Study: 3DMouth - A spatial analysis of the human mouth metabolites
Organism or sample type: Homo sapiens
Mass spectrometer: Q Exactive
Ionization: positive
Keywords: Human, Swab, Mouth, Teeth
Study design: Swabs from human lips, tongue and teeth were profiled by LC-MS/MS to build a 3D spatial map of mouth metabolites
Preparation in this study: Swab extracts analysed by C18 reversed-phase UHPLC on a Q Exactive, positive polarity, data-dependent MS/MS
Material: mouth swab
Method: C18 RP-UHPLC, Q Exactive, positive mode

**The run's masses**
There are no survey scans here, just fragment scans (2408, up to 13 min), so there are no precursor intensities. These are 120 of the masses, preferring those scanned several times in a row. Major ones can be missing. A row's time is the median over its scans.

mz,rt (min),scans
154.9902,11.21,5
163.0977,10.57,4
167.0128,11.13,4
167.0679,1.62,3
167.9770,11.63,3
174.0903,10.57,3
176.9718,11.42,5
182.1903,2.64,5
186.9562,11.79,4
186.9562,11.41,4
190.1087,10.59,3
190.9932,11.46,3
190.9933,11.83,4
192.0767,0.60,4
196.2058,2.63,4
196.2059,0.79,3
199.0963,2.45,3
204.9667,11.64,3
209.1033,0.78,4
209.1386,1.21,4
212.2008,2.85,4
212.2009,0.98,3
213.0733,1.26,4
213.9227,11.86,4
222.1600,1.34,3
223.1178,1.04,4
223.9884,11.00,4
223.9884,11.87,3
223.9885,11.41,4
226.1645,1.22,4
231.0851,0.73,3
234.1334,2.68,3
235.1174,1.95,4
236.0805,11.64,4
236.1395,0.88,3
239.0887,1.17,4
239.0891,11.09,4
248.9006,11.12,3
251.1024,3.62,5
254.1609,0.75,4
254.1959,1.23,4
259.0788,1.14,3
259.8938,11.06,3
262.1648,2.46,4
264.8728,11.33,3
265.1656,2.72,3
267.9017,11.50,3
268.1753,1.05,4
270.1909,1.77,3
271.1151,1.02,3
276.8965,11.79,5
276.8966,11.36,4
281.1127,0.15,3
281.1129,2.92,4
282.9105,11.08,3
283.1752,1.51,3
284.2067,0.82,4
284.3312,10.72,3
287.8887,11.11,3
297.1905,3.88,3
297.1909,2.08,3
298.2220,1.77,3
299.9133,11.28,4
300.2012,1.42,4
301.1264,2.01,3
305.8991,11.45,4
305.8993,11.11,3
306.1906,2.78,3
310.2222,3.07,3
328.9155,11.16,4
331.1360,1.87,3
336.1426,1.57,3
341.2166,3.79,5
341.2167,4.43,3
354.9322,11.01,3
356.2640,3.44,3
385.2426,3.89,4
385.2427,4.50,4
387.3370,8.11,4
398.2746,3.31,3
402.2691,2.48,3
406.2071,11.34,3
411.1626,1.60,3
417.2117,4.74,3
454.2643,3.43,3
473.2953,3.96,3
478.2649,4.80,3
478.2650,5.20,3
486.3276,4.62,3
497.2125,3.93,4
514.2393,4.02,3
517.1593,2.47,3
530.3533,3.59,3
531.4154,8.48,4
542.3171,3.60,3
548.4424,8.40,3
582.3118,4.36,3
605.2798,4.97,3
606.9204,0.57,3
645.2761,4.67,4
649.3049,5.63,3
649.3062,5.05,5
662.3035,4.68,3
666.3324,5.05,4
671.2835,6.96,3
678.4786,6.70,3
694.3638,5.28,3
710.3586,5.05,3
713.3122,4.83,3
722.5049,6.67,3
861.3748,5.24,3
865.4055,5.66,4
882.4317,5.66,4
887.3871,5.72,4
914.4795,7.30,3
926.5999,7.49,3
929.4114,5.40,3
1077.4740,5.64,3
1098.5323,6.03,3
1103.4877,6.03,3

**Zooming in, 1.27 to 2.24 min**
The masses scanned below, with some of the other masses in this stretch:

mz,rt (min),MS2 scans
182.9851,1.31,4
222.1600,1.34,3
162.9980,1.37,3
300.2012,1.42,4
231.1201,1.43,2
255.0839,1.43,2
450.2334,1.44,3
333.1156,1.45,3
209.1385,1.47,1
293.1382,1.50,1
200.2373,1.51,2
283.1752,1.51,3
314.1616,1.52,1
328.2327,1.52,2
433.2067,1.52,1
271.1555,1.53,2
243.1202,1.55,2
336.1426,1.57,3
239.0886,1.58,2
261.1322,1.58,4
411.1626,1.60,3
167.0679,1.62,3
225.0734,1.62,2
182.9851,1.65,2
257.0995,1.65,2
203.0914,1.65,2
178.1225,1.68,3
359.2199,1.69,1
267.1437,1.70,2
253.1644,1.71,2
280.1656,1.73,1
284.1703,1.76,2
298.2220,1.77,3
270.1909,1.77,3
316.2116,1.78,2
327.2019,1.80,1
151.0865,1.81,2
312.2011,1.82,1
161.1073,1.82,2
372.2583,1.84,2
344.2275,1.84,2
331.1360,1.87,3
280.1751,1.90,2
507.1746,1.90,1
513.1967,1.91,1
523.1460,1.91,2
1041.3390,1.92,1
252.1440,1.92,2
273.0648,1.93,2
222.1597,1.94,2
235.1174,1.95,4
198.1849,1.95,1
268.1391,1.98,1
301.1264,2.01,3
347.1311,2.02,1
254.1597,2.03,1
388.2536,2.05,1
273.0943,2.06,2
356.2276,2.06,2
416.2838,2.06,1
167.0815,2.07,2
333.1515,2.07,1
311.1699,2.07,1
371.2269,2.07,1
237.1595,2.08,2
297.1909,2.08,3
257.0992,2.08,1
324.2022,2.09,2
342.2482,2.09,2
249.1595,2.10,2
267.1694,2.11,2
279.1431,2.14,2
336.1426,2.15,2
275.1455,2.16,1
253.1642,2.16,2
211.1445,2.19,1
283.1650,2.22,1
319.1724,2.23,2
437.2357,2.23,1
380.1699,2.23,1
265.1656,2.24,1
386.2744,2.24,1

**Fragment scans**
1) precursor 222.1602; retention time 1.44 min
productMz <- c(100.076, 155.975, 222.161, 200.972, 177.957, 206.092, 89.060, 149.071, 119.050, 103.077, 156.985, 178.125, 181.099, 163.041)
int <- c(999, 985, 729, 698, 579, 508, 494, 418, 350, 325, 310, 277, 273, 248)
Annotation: Ion C12H20N3O+, likely [M+H]+ of C12H19N3O; structure open. Much of the strong signal is not assigned to this ion.

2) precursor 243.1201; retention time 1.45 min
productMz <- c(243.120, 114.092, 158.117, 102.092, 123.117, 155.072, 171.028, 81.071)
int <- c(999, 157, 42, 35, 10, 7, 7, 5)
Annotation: Ion formula C10H20NaO5+; adduct and structure open. This ion alone may not settle the call.

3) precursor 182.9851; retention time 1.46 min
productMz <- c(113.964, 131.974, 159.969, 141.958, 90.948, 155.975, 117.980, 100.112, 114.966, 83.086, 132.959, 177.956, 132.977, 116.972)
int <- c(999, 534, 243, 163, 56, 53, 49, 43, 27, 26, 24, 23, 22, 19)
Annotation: Reads as inorganic or metal-containing ion. (p = 0.80)

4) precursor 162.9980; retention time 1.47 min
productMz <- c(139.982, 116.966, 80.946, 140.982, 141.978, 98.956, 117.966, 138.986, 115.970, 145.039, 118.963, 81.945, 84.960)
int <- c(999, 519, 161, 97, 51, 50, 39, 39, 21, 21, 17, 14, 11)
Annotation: Reads as inorganic or metal-containing ion. (p = 0.80)

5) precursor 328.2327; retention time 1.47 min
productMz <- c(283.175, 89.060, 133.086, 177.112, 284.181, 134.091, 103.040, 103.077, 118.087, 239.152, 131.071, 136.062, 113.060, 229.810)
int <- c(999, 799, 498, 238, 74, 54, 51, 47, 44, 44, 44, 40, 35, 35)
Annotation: [M+NH4]+ of C14H30O7; best candidate, uncertain: CCOCCOCCOCCOCCOCCOCCO. (p = 0.62). Class: Organooxygen compounds.
Peaks:
- 89.060 C4H9O2+
- 103.040 C4H7O3+
- 103.077 C5H11O2+
- 131.071 C6H11O3+
- 177.112 C8H17O4+
- 283.175 C12H27O7+
Structure candidates for C14H30O7 [M+NH4]+, most likely first:
- CCOCCOCCOCCOCCOCCOCCO 0.62
- none of these 0.38

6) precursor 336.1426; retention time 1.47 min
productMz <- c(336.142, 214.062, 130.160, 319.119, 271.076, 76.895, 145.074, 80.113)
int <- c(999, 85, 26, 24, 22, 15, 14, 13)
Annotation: Ion C16H19N5NaO2+, likely [M+Na]+ of C16H19N5O2; structure open. A better scan would help confirm this. (p = 0.82).
Peaks:
- 319.119 C16H16N4NaO2+
- 336.142 C16H19N5NaO2+ (precursor)

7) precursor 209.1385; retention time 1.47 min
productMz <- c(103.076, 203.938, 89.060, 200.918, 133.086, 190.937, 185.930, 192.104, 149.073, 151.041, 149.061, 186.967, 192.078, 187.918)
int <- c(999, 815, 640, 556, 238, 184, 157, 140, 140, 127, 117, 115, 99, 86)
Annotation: Tentatively COCCOCCOCCOCCO or a related isomer (C9H20O5, [M+H]+). Much of the strong signal is not assigned to this ion.

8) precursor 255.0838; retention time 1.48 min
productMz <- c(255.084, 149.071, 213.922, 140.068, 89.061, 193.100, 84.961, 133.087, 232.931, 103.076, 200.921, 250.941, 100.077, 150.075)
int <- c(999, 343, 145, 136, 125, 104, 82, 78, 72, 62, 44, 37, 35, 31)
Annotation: Best ion formula, uncertain: C10H16NaO6+. This ion alone may not settle the call.

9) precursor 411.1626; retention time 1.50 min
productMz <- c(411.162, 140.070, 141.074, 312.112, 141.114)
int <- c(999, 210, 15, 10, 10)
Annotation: Ion formula C18H28NaO9+; adduct and structure open. This ion alone may not settle the call.

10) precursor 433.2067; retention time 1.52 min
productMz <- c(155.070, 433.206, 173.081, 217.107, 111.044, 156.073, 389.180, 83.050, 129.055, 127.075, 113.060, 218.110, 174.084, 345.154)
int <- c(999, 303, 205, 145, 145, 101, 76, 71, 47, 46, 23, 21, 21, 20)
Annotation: [M+H]+ of C20H32O10; best candidate, uncertain: 1,4,7,14,17,20-hexaoxacyclohexacosane-8,13,21,26-tetrone, O=C1CCCCC(=O)OCCOCCOC(=O)CCCCC(=O)OCCOCCO1. (p = 0.67). Class: Carboxylic acids and derivatives.
Peaks:
- 83.050 C5H7O+
- 111.044 C6H7O2+
- 127.075 C7H11O2+
- 129.055 C6H9O3+
- 173.081 C8H13O4+
- 217.107 C10H17O5+
- 389.180 C18H29O9+
- 433.206 C20H33O10+ (precursor)
Structure candidates for C20H32O10 [M+H]+, most likely first:
- 1,4,7,14,17,20-hexaoxacyclohexacosane-8,13,21,26-tetrone, O=C1CCCCC(=O)OCCOCCOC(=O)CCCCC(=O)OCCOCCO1 0.67
- none of these 0.33

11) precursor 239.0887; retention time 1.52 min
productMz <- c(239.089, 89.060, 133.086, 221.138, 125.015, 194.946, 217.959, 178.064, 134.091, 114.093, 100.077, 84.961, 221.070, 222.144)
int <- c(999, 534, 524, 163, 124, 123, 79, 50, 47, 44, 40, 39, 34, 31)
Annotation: [M+Na]+ of C10H16O5; best candidate, uncertain: Lactone G (AA-DEG), O=C1CCCCC(=O)OCCOCCO1. This ion alone may not settle the call. (p = 0.58).
Peaks:
- 89.060 C4H9O2+
- 239.089 C10H16NaO5+ (precursor)

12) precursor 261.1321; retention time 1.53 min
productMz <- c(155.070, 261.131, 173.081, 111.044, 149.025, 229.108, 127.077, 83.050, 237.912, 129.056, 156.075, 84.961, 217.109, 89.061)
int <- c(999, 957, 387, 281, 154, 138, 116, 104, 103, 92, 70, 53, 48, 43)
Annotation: Likely magnesium adduct ion: MgC12H19N3O2+. (p = 0.65)

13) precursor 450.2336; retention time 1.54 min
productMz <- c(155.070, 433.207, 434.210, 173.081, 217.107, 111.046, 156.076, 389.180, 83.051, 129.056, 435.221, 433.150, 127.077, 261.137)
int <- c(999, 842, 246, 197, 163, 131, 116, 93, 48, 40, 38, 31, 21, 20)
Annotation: Likely 1,4,7,14,17,20-hexaoxacyclohexacosane-8,13,21,26-tetrone, O=C1CCCCC(=O)OCCOCCOC(=O)CCCCC(=O)OCCOCCO1 (C20H32O10, [M+NH4]+). (p = 0.74). Class: Carboxylic acids and derivatives.
Peaks:
- 83.051 C5H7O+
- 111.046 C6H7O2+
- 129.056 C6H9O3+
- 173.081 C8H13O4+
- 217.107 C10H17O5+
- 389.180 C18H29O9+
- 433.207 C20H33O10+
Structure candidates for C20H32O10 [M+NH4]+, most likely first:
- 1,4,7,14,17,20-hexaoxacyclohexacosane-8,13,21,26-tetrone, O=C1CCCCC(=O)OCCOCCOC(=O)CCCCC(=O)OCCOCCO1 0.74
- none of these 0.26

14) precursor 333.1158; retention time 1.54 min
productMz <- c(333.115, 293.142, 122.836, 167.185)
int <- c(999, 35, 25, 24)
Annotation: Best ion formula, uncertain: C12H22NaO9+. A better scan would help confirm this.

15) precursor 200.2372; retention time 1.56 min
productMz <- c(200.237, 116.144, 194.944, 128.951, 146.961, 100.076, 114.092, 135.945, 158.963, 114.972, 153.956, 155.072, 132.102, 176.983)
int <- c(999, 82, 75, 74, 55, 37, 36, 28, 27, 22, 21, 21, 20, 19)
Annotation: Best ion formula, uncertain: C13H30N+. A better scan would help confirm this.

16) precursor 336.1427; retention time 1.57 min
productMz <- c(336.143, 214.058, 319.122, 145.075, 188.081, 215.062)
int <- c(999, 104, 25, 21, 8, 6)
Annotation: Ion C16H19N5NaO2+, likely [M+Na]+ of C16H19N5O2; structure open. (p = 0.82).
Peaks:
- 214.058 C9H9N3NaO2+
- 336.143 C16H19N5NaO2+ (precursor)

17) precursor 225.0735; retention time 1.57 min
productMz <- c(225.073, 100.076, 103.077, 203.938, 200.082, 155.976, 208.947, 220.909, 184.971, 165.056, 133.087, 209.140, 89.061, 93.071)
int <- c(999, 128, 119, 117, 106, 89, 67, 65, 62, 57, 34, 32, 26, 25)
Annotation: Best ion formula, uncertain: C9H14NaO5+. This ion alone may not settle the call.

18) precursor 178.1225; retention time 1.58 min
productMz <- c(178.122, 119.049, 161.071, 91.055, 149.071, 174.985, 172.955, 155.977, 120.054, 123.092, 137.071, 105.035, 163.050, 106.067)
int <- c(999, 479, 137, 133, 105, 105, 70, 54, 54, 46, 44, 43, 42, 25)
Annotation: Best ion formula, uncertain: C11H16NO+. (p = 0.84).
Peaks:
- 91.055 C7H7+
- 105.035 C7H5O+
- 106.067 C7H8N+
- 119.049 C8H7O+
- 178.122 C11H16NO+ (precursor)

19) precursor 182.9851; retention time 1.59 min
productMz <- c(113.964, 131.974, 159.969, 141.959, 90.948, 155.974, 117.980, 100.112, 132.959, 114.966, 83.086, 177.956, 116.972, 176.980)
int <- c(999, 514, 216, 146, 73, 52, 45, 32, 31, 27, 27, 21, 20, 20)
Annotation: Reads as inorganic or metal-containing ion. (p = 0.80)

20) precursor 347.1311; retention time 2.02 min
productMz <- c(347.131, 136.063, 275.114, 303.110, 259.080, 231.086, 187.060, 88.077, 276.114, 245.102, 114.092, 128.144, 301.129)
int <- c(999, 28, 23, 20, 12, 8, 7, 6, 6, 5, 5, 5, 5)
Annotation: Mass differences fit CH2O2 to 301.129. Fragments with one fitting formula: 128.144 C8H18N+, 88.077 C4H10NO+. Formula: undetermined. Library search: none.

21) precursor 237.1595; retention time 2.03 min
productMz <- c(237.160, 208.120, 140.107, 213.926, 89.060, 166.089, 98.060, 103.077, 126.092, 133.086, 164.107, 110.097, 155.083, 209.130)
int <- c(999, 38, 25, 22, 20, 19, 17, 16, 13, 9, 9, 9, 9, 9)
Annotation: Best ion formula, uncertain: C13H21N2O2+. A better scan would help confirm this. (p = 0.84).
Peaks:
- 98.060 C5H8NO+
- 103.077 C5H11O2+
- 110.097 C7H12N+
- 126.092 C7H12NO+
- 140.107 C8H14NO+
- 164.107 C10H14NO+
- 166.089 C9H12NO2+
- 209.130 C11H17N2O2+
- 237.160 C13H21N2O2+ (precursor)

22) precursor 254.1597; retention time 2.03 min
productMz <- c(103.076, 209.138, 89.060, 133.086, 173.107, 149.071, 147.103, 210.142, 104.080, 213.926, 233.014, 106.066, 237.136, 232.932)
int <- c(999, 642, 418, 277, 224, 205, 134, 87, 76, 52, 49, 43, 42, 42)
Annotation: Tentatively 2-[2-[2-(2-methoxyethoxy)ethoxy]ethoxy]ethyl formate, COCCOCCOCCOCCOC=O or a related isomer (C10H20O6, [M+NH4]+). (p = 0.51). Class: Carboxylic acids and derivatives.
Peaks:
- 89.060 C4H9O2+
- 103.076 C5H11O2+
- 147.103 C7H15O3+
- 209.138 C9H21O5+
- 237.136 C10H21O6+
Structure candidates for C10H20O6 [M+NH4]+, most likely first:
- 2-[2-[2-(2-methoxyethoxy)ethoxy]ethoxy]ethyl formate, COCCOCCOCCOCCOC=O 0.35
- none of these 0.65

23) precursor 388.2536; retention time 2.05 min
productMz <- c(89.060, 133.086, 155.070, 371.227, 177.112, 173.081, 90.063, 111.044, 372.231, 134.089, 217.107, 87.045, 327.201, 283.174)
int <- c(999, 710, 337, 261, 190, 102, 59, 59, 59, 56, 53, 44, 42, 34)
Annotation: [M+NH4]+ of C16H34O9; best candidate, uncertain: Octaethylene glycol, OCCOCCOCCOCCOCCOCCOCCOCCO. (p = 0.54). Class: Organooxygen compounds.
Peaks:
- 87.045 C4H7O2+
- 89.060 C4H9O2+
- 111.044 C6H7O2+
- 173.081 C8H13O4+
- 177.112 C8H17O4+
- 327.201 C14H31O8+
- 371.227 C16H35O9+
Structure candidates for C16H34O9 [M+NH4]+, most likely first:
- Octaethylene glycol, OCCOCCOCCOCCOCCOCCOCCOCCO 0.54
- none of these 0.46

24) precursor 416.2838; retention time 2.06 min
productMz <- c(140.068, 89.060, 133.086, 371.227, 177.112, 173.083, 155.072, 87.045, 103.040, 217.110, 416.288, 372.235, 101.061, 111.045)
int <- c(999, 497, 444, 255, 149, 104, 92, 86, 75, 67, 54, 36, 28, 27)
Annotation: Ion C18H42NO9+, likely [M+NH4]+ of C18H38O9; structure open. A better scan would help confirm this. (p = 0.78).
Peaks:
- 87.045 C4H7O2+
- 89.060 C4H9O2+
- 103.040 C4H7O3+
- 173.083 C8H13O4+
- 177.112 C8H17O4+
- 371.227 C16H35O9+
- 416.288 C18H42NO9+ (precursor)
Structure candidates for C18H38O9 [M+NH4]+, most likely first:
- 3,6,9,12,15,18,21,24-octaoxahexacosan-1-ol, CCOCCOCCOCCOCCOCCOCCOCCOCCO 0.30
- none of these 0.70

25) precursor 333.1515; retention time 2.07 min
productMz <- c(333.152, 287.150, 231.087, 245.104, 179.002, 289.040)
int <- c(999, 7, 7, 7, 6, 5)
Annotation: Ion C13H26NaO8+, likely [M+Na]+ of C13H26O8; structure open. A better scan would help confirm this. (p = 0.73).
Peaks:
- 245.104 C11H17O6+
- 287.150 C12H24NaO6+
- 333.152 C13H26NaO8+ (precursor)

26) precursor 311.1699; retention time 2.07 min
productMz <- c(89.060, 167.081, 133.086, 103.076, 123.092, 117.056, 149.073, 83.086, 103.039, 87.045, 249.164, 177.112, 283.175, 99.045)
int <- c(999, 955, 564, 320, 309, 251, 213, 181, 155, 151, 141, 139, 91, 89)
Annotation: Comes out with scan 25, and together they fit one molecule, C13H26O8, as [M+Na]+ there and [M+H]+ here. That would make the ion C13H27O8+.
Peaks:
- 83.086 C6H11+
- 87.045 C4H7O2+
- 89.060 C4H9O2+
- 99.045 C5H7O2+
- 103.039 C4H7O3+
- 103.076 C5H11O2+
- 117.056 C5H9O3+
- 177.112 C8H17O4+
- 283.175 C12H27O7+

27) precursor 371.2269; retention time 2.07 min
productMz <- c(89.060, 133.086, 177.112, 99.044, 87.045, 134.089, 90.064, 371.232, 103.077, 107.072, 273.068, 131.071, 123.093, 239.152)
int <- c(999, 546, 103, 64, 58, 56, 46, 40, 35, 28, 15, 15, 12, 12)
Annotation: Comes out with scan 23, and together they fit one molecule, C16H34O9, as [M+NH4]+ there and [M+H]+ here. Best structure, with high confidence: Octaethylene glycol, OCCOCCOCCOCCOCCOCCOCCOCCO (C16H34O9, [M+H]+). (p = 0.92). Class: Organooxygen compounds.
Peaks:
- 87.045 C4H7O2+
- 89.060 C4H9O2+
- 99.044 C5H7O2+
- 177.112 C8H17O4+
- 371.232 C16H35O9+ (precursor)
Structure candidates for C16H34O9 [M+H]+, most likely first:
- Octaethylene glycol, OCCOCCOCCOCCOCCOCCOCCOCCO 0.92
- none of these 0.08

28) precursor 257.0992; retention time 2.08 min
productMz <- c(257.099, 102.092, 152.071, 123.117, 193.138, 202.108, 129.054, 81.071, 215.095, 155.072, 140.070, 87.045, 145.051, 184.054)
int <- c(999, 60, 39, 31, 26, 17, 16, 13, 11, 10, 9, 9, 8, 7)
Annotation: Ion formula C10H18NaO6+; adduct and structure open. This ion alone may not settle the call.

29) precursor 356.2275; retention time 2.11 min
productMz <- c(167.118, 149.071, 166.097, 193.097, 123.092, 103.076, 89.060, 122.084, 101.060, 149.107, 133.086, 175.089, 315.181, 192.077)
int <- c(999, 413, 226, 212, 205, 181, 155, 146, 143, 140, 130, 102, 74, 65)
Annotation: Fragments with one fitting formula: 89.060 C4H9O2+. Commonly read as 89.060 (polyethylene glycol unit), though other structures fit. Formula: undetermined. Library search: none.

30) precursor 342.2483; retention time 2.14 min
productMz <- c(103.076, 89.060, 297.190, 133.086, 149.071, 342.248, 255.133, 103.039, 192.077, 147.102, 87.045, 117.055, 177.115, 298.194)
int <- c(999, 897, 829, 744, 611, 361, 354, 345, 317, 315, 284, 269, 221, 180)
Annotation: Best ion formula, uncertain: C15H36NO7+. A better scan would help confirm this. (p = 0.77).
Peaks:
- 87.045 C4H7O2+
- 89.060 C4H9O2+
- 103.039 C4H7O3+
- 103.076 C5H11O2+
- 117.055 C5H9O3+
- 147.102 C7H15O3+
- 297.190 C13H29O7+
- 342.248 C15H36NO7+ (precursor)

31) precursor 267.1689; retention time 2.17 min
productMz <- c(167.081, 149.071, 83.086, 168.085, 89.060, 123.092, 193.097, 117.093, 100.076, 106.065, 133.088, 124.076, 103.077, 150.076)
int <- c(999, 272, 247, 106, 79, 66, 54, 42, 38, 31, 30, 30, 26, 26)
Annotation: Best ion formula, uncertain: C14H23N2O3+. (p = 0.86).
Peaks:
- 83.086 C6H11+
- 117.093 C6H13O2+
- 123.092 C7H11N2+
- 149.071 C8H9N2O+
- 167.081 C8H11N2O2+
- 193.097 C10H13N2O2+

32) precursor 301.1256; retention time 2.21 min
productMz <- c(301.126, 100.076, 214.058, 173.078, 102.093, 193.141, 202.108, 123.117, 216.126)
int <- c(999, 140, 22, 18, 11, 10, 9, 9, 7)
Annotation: Ion formula C12H22NaO7+; adduct and structure open. This ion alone may not settle the call.

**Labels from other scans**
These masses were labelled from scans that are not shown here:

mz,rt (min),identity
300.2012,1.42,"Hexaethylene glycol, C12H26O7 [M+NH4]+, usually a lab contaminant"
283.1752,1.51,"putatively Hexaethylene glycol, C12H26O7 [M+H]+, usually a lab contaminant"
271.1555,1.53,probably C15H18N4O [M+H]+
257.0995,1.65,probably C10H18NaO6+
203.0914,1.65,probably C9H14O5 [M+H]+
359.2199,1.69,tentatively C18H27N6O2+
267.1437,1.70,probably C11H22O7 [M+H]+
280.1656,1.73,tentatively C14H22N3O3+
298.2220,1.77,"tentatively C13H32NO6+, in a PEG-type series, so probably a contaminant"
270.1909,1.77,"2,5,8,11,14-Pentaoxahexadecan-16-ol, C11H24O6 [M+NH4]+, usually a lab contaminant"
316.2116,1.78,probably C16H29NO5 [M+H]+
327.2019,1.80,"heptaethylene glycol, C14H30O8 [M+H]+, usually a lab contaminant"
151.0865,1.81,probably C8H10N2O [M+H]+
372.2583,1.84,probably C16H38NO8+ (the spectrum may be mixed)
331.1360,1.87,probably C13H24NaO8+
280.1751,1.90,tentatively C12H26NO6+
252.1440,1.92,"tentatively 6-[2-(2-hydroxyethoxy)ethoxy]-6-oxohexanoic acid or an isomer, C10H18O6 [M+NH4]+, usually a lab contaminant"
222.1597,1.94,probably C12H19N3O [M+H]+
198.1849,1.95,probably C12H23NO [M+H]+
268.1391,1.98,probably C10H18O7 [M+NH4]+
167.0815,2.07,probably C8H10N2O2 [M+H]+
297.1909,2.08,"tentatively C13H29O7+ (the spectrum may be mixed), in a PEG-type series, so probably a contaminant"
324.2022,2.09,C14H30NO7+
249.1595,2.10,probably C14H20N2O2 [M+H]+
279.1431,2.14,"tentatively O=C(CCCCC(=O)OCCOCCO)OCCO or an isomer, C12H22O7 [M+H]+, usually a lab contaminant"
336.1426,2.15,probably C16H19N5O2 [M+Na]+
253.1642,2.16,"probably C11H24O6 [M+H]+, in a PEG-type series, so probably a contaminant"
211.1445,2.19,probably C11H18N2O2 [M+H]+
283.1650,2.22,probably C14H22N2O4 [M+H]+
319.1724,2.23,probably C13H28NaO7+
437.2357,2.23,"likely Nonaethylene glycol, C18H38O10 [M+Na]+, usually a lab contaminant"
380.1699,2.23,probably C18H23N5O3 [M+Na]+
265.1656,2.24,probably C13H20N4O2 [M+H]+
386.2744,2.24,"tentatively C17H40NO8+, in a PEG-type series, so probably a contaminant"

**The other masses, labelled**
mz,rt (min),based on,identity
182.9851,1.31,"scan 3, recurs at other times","probably an inorganic or metal-containing ion (perhaps background, or a peak's tail)"
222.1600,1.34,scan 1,probably C12H19N3O [M+H]+ (the spectrum may be mixed)
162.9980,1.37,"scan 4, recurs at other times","probably an inorganic or metal-containing ion (perhaps background, or a peak's tail)"
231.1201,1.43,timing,"probably [M+Na]+ of the molecule that gives 209.1385 (tentatively COCCOCCOCCOCCO or an isomer), usually a lab contaminant"
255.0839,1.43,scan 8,tentatively C10H16NaO6+
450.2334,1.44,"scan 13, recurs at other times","likely 1,4,7,14,17,20-hexaoxacyclohexacosane-8,13,21,26-tetrone, C20H32O10 [M+NH4]+, usually a lab contaminant (perhaps background, or a peak's tail)"
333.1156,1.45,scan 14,tentatively C12H22NaO9+
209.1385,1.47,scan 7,"tentatively COCCOCCOCCOCCO or an isomer, C9H20O5 [M+H]+ (the spectrum may be mixed), usually a lab contaminant"
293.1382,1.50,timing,probably [M+Na]+ of the molecule that gives 271.1555 (C15H18N4O)
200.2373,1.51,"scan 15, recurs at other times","tentatively C13H30N+ (perhaps background, or a peak's tail)"
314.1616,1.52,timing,probably [M+H]+ of the molecule that gives 336.1426 (C16H19N5O2)
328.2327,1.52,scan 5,"tentatively CCOCCOCCOCCOCCOCCOCCO, C14H30O7 [M+NH4]+, usually a lab contaminant"
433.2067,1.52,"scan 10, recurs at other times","tentatively 1,4,7,14,17,20-hexaoxacyclohexacosane-8,13,21,26-tetrone, C20H32O10 [M+H]+, usually a lab contaminant (perhaps background, or a peak's tail)"
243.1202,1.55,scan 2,probably C10H20NaO5+
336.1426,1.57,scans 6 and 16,probably C16H19N5O2 [M+Na]+
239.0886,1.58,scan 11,"tentatively Lactone G (AA-DEG), C10H16O5 [M+Na]+, usually a lab contaminant"
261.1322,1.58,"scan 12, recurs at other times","probably a magnesium adduct ion (perhaps background, or a peak's tail)"
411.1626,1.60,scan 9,probably C18H28NaO9+
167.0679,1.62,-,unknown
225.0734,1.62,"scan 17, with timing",probably [M+Na]+ of the molecule that gives 203.0914 (C9H14O5)
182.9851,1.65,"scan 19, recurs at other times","probably an inorganic or metal-containing ion (perhaps background, or a peak's tail)"
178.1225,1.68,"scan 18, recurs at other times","tentatively C11H16NO+ (perhaps background, or a peak's tail)"
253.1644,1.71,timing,"probably [M+H]+ of the molecule that gives 270.1909 (2,5,8,11,14-Pentaoxahexadecan-16-ol), usually a lab contaminant"
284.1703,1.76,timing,probably [M+NH4]+ of the molecule that gives 267.1437 (C11H22O7)
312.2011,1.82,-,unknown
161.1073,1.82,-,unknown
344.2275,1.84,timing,"probably [M+NH4]+ of the molecule that gives 327.2019 (heptaethylene glycol), usually a lab contaminant"
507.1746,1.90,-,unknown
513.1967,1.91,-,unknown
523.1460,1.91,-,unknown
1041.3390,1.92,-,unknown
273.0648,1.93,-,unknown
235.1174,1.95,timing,"probably [M+H]+ of the molecule that gives 252.1440 (C10H18O6), usually a lab contaminant"
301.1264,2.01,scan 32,probably C12H22NaO7+
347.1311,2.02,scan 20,unknown
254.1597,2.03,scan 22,"tentatively 2-[2-[2-(2-methoxyethoxy)ethoxy]ethoxy]ethyl formate or an isomer, C10H20O6 [M+NH4]+, usually a lab contaminant"
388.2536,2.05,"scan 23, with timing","probably [M+NH4]+ of the molecule that gives 371.2269 (Octaethylene glycol), usually a lab contaminant"
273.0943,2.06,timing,probably [M+Na]+ of the molecule that gives 268.1391 (C10H18O7)
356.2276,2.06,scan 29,unknown
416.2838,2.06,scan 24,probably C18H38O9 [M+NH4]+
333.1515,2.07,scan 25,probably C13H26O8 [M+Na]+
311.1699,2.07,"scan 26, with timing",probably [M+H]+ of the molecule that gives 333.1515 (C13H26O8)
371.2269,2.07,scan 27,"Octaethylene glycol, C16H34O9 [M+H]+, usually a lab contaminant"
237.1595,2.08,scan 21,tentatively C13H21N2O2+
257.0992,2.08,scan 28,probably C10H18NaO6+
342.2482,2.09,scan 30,"tentatively C15H36NO7+, in a PEG-type series, so probably a contaminant"
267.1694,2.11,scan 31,tentatively C14H23N2O3+
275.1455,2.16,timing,"probably [M+Na]+ of the molecule that gives 253.1642 (C11H24O6), in a PEG-type series, so probably a contaminant"

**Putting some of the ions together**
- At 1.47 min, 2 masses probably come from one molecule, tentatively COCCOCCOCCOCCO or an isomer (C9H20O5), usually a lab contaminant: 209.1385 [M+H]+ and 231.1201 [M+Na]+.
- At 1.53 min, 2 masses probably come from one molecule, C15H18N4O: 271.1555 [M+H]+ and 293.1382 [M+Na]+.
- At 1.57 min, 2 masses probably come from one molecule, C16H19N5O2: 336.1426 [M+Na]+ and 314.1616 [M+H]+.
- At 1.65 min, 2 masses probably come from one molecule, C9H14O5: 203.0914 [M+H]+ and 225.0734 [M+Na]+.
- At 1.70 min, 2 masses probably come from one molecule, C11H22O7: 267.1437 [M+H]+ and 284.1703 [M+NH4]+.
- At 1.77 min, 2 masses probably come from one molecule, 2,5,8,11,14-Pentaoxahexadecan-16-ol (C11H24O6), usually a lab contaminant: 270.1909 [M+NH4]+ and 253.1644 [M+H]+.
- At 1.80 min, 2 masses probably come from one molecule, heptaethylene glycol (C14H30O8), usually a lab contaminant: 327.2019 [M+H]+ and 344.2275 [M+NH4]+.
- At 1.92 min, 2 masses probably come from one molecule, tentatively 6-[2-(2-hydroxyethoxy)ethoxy]-6-oxohexanoic acid or an isomer (C10H18O6), usually a lab contaminant: 252.1440 [M+NH4]+ and 235.1174 [M+H]+.
- At 1.98 min, 2 masses probably come from one molecule, C10H18O7: 268.1391 [M+NH4]+ and 273.0943 [M+Na]+.
- At 2.07 min, 2 masses probably come from one molecule, C13H26O8: 333.1515 [M+Na]+ and 311.1699 [M+H]+.
- At 2.07 min, 2 masses probably come from one molecule, Octaethylene glycol (C16H34O9), usually a lab contaminant: 371.2269 [M+H]+ and 388.2536 [M+NH4]+.
- At 2.16 min, 2 masses probably come from one molecule, C11H24O6, in a PEG-type series, so probably a contaminant: 253.1642 [M+H]+ and 275.1455 [M+Na]+.